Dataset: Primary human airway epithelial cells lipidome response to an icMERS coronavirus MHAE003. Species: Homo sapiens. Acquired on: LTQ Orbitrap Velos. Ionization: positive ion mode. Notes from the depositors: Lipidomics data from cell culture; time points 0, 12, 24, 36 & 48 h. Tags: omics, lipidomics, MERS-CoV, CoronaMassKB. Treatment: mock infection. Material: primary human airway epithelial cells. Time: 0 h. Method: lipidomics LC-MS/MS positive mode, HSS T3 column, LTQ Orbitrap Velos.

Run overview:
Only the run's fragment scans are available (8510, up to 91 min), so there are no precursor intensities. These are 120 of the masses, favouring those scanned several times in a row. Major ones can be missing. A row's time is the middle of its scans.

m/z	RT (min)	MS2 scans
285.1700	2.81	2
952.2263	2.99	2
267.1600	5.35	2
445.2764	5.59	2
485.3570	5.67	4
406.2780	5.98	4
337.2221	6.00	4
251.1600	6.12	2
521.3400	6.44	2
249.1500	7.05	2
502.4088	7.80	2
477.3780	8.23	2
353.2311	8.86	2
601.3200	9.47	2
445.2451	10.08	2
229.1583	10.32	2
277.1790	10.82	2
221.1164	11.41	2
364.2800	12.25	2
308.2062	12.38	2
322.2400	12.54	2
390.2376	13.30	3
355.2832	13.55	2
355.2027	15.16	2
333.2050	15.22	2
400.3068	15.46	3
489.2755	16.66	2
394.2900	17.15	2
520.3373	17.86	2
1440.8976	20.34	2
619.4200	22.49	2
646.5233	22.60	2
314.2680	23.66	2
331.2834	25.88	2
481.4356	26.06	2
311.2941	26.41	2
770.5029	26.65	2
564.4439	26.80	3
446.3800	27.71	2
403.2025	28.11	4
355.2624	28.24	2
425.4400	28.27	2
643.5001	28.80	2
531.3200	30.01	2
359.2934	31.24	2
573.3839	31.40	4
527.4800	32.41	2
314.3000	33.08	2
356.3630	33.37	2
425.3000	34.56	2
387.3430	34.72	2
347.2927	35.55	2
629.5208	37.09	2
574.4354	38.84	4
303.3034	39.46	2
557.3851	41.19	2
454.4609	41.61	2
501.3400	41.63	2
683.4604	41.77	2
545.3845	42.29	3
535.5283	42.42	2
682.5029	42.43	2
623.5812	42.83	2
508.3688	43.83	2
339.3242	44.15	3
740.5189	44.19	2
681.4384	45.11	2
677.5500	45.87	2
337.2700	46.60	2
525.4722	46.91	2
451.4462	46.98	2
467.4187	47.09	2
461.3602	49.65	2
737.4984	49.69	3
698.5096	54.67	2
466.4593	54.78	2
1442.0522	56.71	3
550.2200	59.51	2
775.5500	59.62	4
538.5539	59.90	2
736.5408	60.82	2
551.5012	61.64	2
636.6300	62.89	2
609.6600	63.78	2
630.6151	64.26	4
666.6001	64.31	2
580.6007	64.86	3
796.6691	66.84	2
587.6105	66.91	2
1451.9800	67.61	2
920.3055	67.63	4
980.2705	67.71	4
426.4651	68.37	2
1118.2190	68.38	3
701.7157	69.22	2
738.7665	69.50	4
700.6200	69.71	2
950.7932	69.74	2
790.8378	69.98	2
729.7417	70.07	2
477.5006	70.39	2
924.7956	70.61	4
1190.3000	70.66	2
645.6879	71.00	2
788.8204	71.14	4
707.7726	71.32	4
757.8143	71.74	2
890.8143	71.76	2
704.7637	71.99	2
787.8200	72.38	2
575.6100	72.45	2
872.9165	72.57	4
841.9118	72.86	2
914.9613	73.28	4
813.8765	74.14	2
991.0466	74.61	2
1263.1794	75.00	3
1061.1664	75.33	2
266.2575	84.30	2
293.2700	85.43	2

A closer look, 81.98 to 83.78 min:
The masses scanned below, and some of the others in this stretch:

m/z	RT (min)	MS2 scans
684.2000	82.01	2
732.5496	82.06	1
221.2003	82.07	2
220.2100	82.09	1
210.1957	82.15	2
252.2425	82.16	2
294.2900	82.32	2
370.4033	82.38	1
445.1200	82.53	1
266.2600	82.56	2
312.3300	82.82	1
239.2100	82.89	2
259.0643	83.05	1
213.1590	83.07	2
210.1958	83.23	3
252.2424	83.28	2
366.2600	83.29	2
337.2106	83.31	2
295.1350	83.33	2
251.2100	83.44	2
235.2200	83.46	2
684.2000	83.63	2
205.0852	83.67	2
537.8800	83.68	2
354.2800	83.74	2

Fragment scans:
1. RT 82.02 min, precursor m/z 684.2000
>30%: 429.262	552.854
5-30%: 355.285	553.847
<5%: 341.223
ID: Likely siloxane background ion. This scan alone may not settle the call.

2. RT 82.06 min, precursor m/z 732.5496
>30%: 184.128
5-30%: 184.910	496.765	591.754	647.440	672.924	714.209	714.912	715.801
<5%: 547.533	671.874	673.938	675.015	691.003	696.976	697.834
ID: Best ion formula, uncertain: C40H79NO8P+. This scan alone may not settle the call. Much of the strong signal is not assigned to this ion.

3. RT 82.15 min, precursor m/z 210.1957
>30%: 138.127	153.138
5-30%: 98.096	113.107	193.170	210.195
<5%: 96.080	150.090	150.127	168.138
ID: Ion C12H24N3+, likely [M+H]+ of C12H23N3; structure open.
Peak formulas, by exact mass: 210.195 = C12H24N3+ precursor; 193.170 = C12H21N2+ (NH3 lost); 153.138 = C9H17N2+ (C3H7N lost); 150.127 = C10H16N+ (C2H8N2 lost); 138.127 = C9H16N+ (C3H8N2 lost); 113.107 = C6H13N2+ (C6H11N lost); 98.096 = C6H12N+; 96.080 = C6H10N+

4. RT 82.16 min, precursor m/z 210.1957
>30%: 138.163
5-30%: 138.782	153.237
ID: Ion formula C12H24N3+; adduct and structure open. This scan alone may not settle the call. Much of the strong signal is not assigned to this ion.

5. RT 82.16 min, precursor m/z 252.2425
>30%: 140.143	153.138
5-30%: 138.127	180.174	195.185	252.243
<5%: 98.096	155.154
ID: Ion C15H30N3+, likely [M+H]+ of C15H29N3; structure open.
Peak formulas, by exact mass: 252.243 = C15H30N3+ precursor; 195.185 = C12H23N2+ (C3H7N lost); 180.174 = C12H22N+ (C3H8N2 lost); 155.154 = C9H19N2+ (C6H11N lost); 153.138 = C9H17N2+ (C6H13N lost); 140.143 = C9H18N+; 138.127 = C9H16N+

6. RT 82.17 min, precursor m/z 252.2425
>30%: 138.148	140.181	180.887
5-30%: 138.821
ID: Ion formula C15H30N3+; adduct and structure open. This scan alone may not settle the call. Much of the strong signal is not assigned to this ion.

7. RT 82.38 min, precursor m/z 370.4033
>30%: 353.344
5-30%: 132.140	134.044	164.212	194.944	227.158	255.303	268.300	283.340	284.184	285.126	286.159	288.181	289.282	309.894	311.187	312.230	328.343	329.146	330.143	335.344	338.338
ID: Best ion formula, uncertain: C24H52NO+. This scan alone may not settle the call. Much of the strong signal is not assigned to this ion.

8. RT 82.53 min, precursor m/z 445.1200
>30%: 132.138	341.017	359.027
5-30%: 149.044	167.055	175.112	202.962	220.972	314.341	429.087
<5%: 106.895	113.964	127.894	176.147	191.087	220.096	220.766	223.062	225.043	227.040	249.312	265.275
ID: Likely siloxane background ion.

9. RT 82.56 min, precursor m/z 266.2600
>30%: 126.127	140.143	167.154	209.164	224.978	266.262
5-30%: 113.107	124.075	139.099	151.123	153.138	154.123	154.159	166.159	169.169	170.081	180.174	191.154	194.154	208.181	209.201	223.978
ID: Fragments with one fitting formula: 169.169 C10H21N2+, 167.154 C10H19N2+, 166.159 C11H20N+, 154.159 C10H20N+, 153.138 C9H17N2+, 151.123 C9H15N2+, 140.143 C9H18N+, 126.127 C8H16N+, 113.107 C6H13N2+. Formula: undetermined. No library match.

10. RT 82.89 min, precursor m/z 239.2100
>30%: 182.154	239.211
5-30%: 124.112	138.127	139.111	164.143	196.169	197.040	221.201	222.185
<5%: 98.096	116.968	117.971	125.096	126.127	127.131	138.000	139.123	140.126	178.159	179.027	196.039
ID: Ion formula C14H27N2O+; adduct and structure open.
Peak formulas, by exact mass: 239.211 = C14H27N2O+ precursor; 222.185 = C14H24NO+ (NH3 lost); 221.201 = C14H25N2+ (H2O lost); 196.169 = C12H22NO+ (C2H5N lost); 182.154 = C11H20NO+ (C3H7N lost); 178.159 = C12H20N+ (C2H7NO lost); 164.143 = C11H18N+ (C3H9NO lost); 139.123 = C8H15N2+; 139.111 = C9H15O+; 138.127 = C9H16N+; 126.127 = C8H16N+; 125.096 = C8H13O+; 124.112 = C8H14N+; 98.096 = C6H12N+

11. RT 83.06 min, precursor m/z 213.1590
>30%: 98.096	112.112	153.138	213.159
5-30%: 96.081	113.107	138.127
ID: Ion C11H21N2O2+, likely [M+H]+ of C11H20N2O2; structure open.
Peak formulas, by exact mass: 213.159 = C11H21N2O2+ precursor; 153.138 = C9H17N2+ (C2H4O2 lost); 138.127 = C9H16N+ (C2H5NO2 lost); 113.107 = C6H13N2+; 112.112 = C7H14N+; 98.096 = C6H12N+; 96.081 = C6H10N+

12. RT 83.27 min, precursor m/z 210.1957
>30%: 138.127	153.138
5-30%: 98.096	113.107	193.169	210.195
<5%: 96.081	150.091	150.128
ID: Ion C12H24N3+, likely [M+H]+ of C12H23N3; structure open.
Peak formulas, by exact mass: 210.195 = C12H24N3+ precursor; 193.169 = C12H21N2+ (NH3 lost); 153.138 = C9H17N2+ (C3H7N lost); 150.128 = C10H16N+ (C2H8N2 lost); 138.127 = C9H16N+ (C3H8N2 lost); 113.107 = C6H13N2+ (C6H11N lost); 98.096 = C6H12N+; 96.081 = C6H10N+

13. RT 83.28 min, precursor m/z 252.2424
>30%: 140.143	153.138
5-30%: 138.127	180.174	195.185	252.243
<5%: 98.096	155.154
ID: Ion C15H30N3+, likely [M+H]+ of C15H29N3; structure open.
Peak formulas, by exact mass: 252.243 = C15H30N3+ precursor; 195.185 = C12H23N2+ (C3H7N lost); 180.174 = C12H22N+ (C3H8N2 lost); 155.154 = C9H19N2+ (C6H11N lost); 153.138 = C9H17N2+ (C6H13N lost); 140.143 = C9H18N+; 138.127 = C9H16N+

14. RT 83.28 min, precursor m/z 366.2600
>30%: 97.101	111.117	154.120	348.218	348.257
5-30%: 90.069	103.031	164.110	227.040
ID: Fragments with one fitting formula: 111.117 C8H15+, 97.101 C7H13+. Formula: undetermined. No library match.

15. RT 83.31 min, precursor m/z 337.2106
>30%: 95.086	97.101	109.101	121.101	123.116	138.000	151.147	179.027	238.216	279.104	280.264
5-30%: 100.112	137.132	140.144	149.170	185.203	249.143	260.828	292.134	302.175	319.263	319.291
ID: Losses from the precursor: H2O + NH3 to 302.175. Fragments with one fitting formula: 151.147 C11H19+, 140.144 C9H18N+, 137.132 C10H17+, 123.116 C9H15+, 121.101 C9H13+, 109.101 C8H13+, 100.112 C6H14N+, 97.101 C7H13+, 95.086 C7H11+. Formula: undetermined. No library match.

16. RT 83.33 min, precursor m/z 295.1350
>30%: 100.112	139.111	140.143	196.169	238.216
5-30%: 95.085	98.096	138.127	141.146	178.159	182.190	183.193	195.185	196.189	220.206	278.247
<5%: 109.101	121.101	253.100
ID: Fragments with one fitting formula: 95.085 C7H11+. Formula: undetermined. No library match.

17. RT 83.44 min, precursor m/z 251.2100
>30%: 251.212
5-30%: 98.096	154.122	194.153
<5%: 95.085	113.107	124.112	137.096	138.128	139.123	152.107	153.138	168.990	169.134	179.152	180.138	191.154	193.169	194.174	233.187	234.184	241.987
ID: Formula C15H26N2O ([M+H]+), rings plus double bonds: 4. No structure assigned.
Peak formulas, by exact mass: 251.212 = C15H27N2O+ precursor; 234.184 = C15H24NO+ (NH3 lost); 194.153 = C12H20NO+ (C3H7N lost); 193.169 = C12H21N2+ (C3H6O lost); 191.154 = C12H19N2+ (C3H8O lost); 180.138 = C11H18NO+ (C4H9N lost); 169.134 = C9H17N2O+ (C6H10 lost); 154.122 = C9H16NO+ (C6H11N lost); 153.138 = C9H17N2+ (C6H10O lost); 152.107 = C9H14NO+ (C6H13N lost); 139.123 = C8H15N2+; 138.128 = C9H16N+; 137.096 = C9H13O+; 124.112 = C8H14N+; 113.107 = C6H13N2+; 98.096 = C6H12N+; 95.085 = C7H11+

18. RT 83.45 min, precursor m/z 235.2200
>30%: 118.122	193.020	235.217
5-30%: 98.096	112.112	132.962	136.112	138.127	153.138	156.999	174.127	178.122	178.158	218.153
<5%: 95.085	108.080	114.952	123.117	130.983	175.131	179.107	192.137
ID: Formula: undetermined. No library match.

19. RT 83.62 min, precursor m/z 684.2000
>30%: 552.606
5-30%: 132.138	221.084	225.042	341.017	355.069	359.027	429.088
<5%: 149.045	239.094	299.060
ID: Likely siloxane background ion.

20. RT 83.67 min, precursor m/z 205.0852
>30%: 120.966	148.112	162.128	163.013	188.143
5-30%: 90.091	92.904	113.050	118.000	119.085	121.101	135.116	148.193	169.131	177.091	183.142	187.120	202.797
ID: Best ion formula, uncertain: C12H13O3+. The call may need more than this one scan.

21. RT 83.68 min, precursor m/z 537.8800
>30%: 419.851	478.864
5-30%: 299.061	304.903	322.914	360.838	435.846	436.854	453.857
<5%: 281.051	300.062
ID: Likely inorganic or metal-containing ion.

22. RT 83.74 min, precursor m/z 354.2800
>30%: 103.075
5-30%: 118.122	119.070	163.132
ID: Fragments with one fitting formula: 163.132 C8H19O3+, 119.070 C5H11O3+, 118.122 C6H16NO+. Formula: undetermined. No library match.

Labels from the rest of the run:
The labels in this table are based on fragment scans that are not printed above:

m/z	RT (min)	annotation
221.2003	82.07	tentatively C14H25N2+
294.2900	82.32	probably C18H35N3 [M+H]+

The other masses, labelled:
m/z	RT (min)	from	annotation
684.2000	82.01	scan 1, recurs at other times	probably a siloxane background ion (perhaps background, or a peak's tail)
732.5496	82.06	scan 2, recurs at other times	tentatively C40H79NO8P+ (the spectrum may be mixed) (perhaps background, or a peak's tail)
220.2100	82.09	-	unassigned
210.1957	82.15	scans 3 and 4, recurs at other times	probably C12H23N3 [M+H]+ (perhaps background, or a peak's tail)
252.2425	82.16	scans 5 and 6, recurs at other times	probably C15H29N3 [M+H]+ (perhaps background, or a peak's tail)
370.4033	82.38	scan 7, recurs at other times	tentatively C24H52NO+ (the spectrum may be mixed) (perhaps background, or a peak's tail)
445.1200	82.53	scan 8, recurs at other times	probably a siloxane background ion (perhaps background, or a peak's tail)
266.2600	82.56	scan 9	unassigned
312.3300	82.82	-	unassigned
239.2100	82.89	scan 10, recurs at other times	C14H27N2O+ (perhaps background, or a peak's tail)
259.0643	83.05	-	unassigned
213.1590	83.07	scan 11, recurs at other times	probably C11H20N2O2 [M+H]+ (perhaps background, or a peak's tail)
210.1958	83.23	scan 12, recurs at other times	probably C12H23N3 [M+H]+ (perhaps background, or a peak's tail)
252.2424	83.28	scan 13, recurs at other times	probably C15H29N3 [M+H]+ (perhaps background, or a peak's tail)
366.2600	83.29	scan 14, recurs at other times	unassigned (perhaps background, or a peak's tail)
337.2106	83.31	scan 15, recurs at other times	unassigned (perhaps background, or a peak's tail)
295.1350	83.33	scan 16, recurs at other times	unassigned (perhaps background, or a peak's tail)
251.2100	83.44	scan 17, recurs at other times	probably C15H26N2O [M+H]+ (perhaps background, or a peak's tail)
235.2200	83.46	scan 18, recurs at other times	unassigned (perhaps background, or a peak's tail)
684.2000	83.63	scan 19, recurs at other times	probably a siloxane background ion (perhaps background, or a peak's tail)
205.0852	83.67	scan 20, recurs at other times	tentatively C12H13O3+ (perhaps background, or a peak's tail)
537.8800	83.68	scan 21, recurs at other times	probably an inorganic or metal-containing ion (perhaps background, or a peak's tail)
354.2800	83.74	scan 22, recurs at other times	unassigned (perhaps background, or a peak's tail)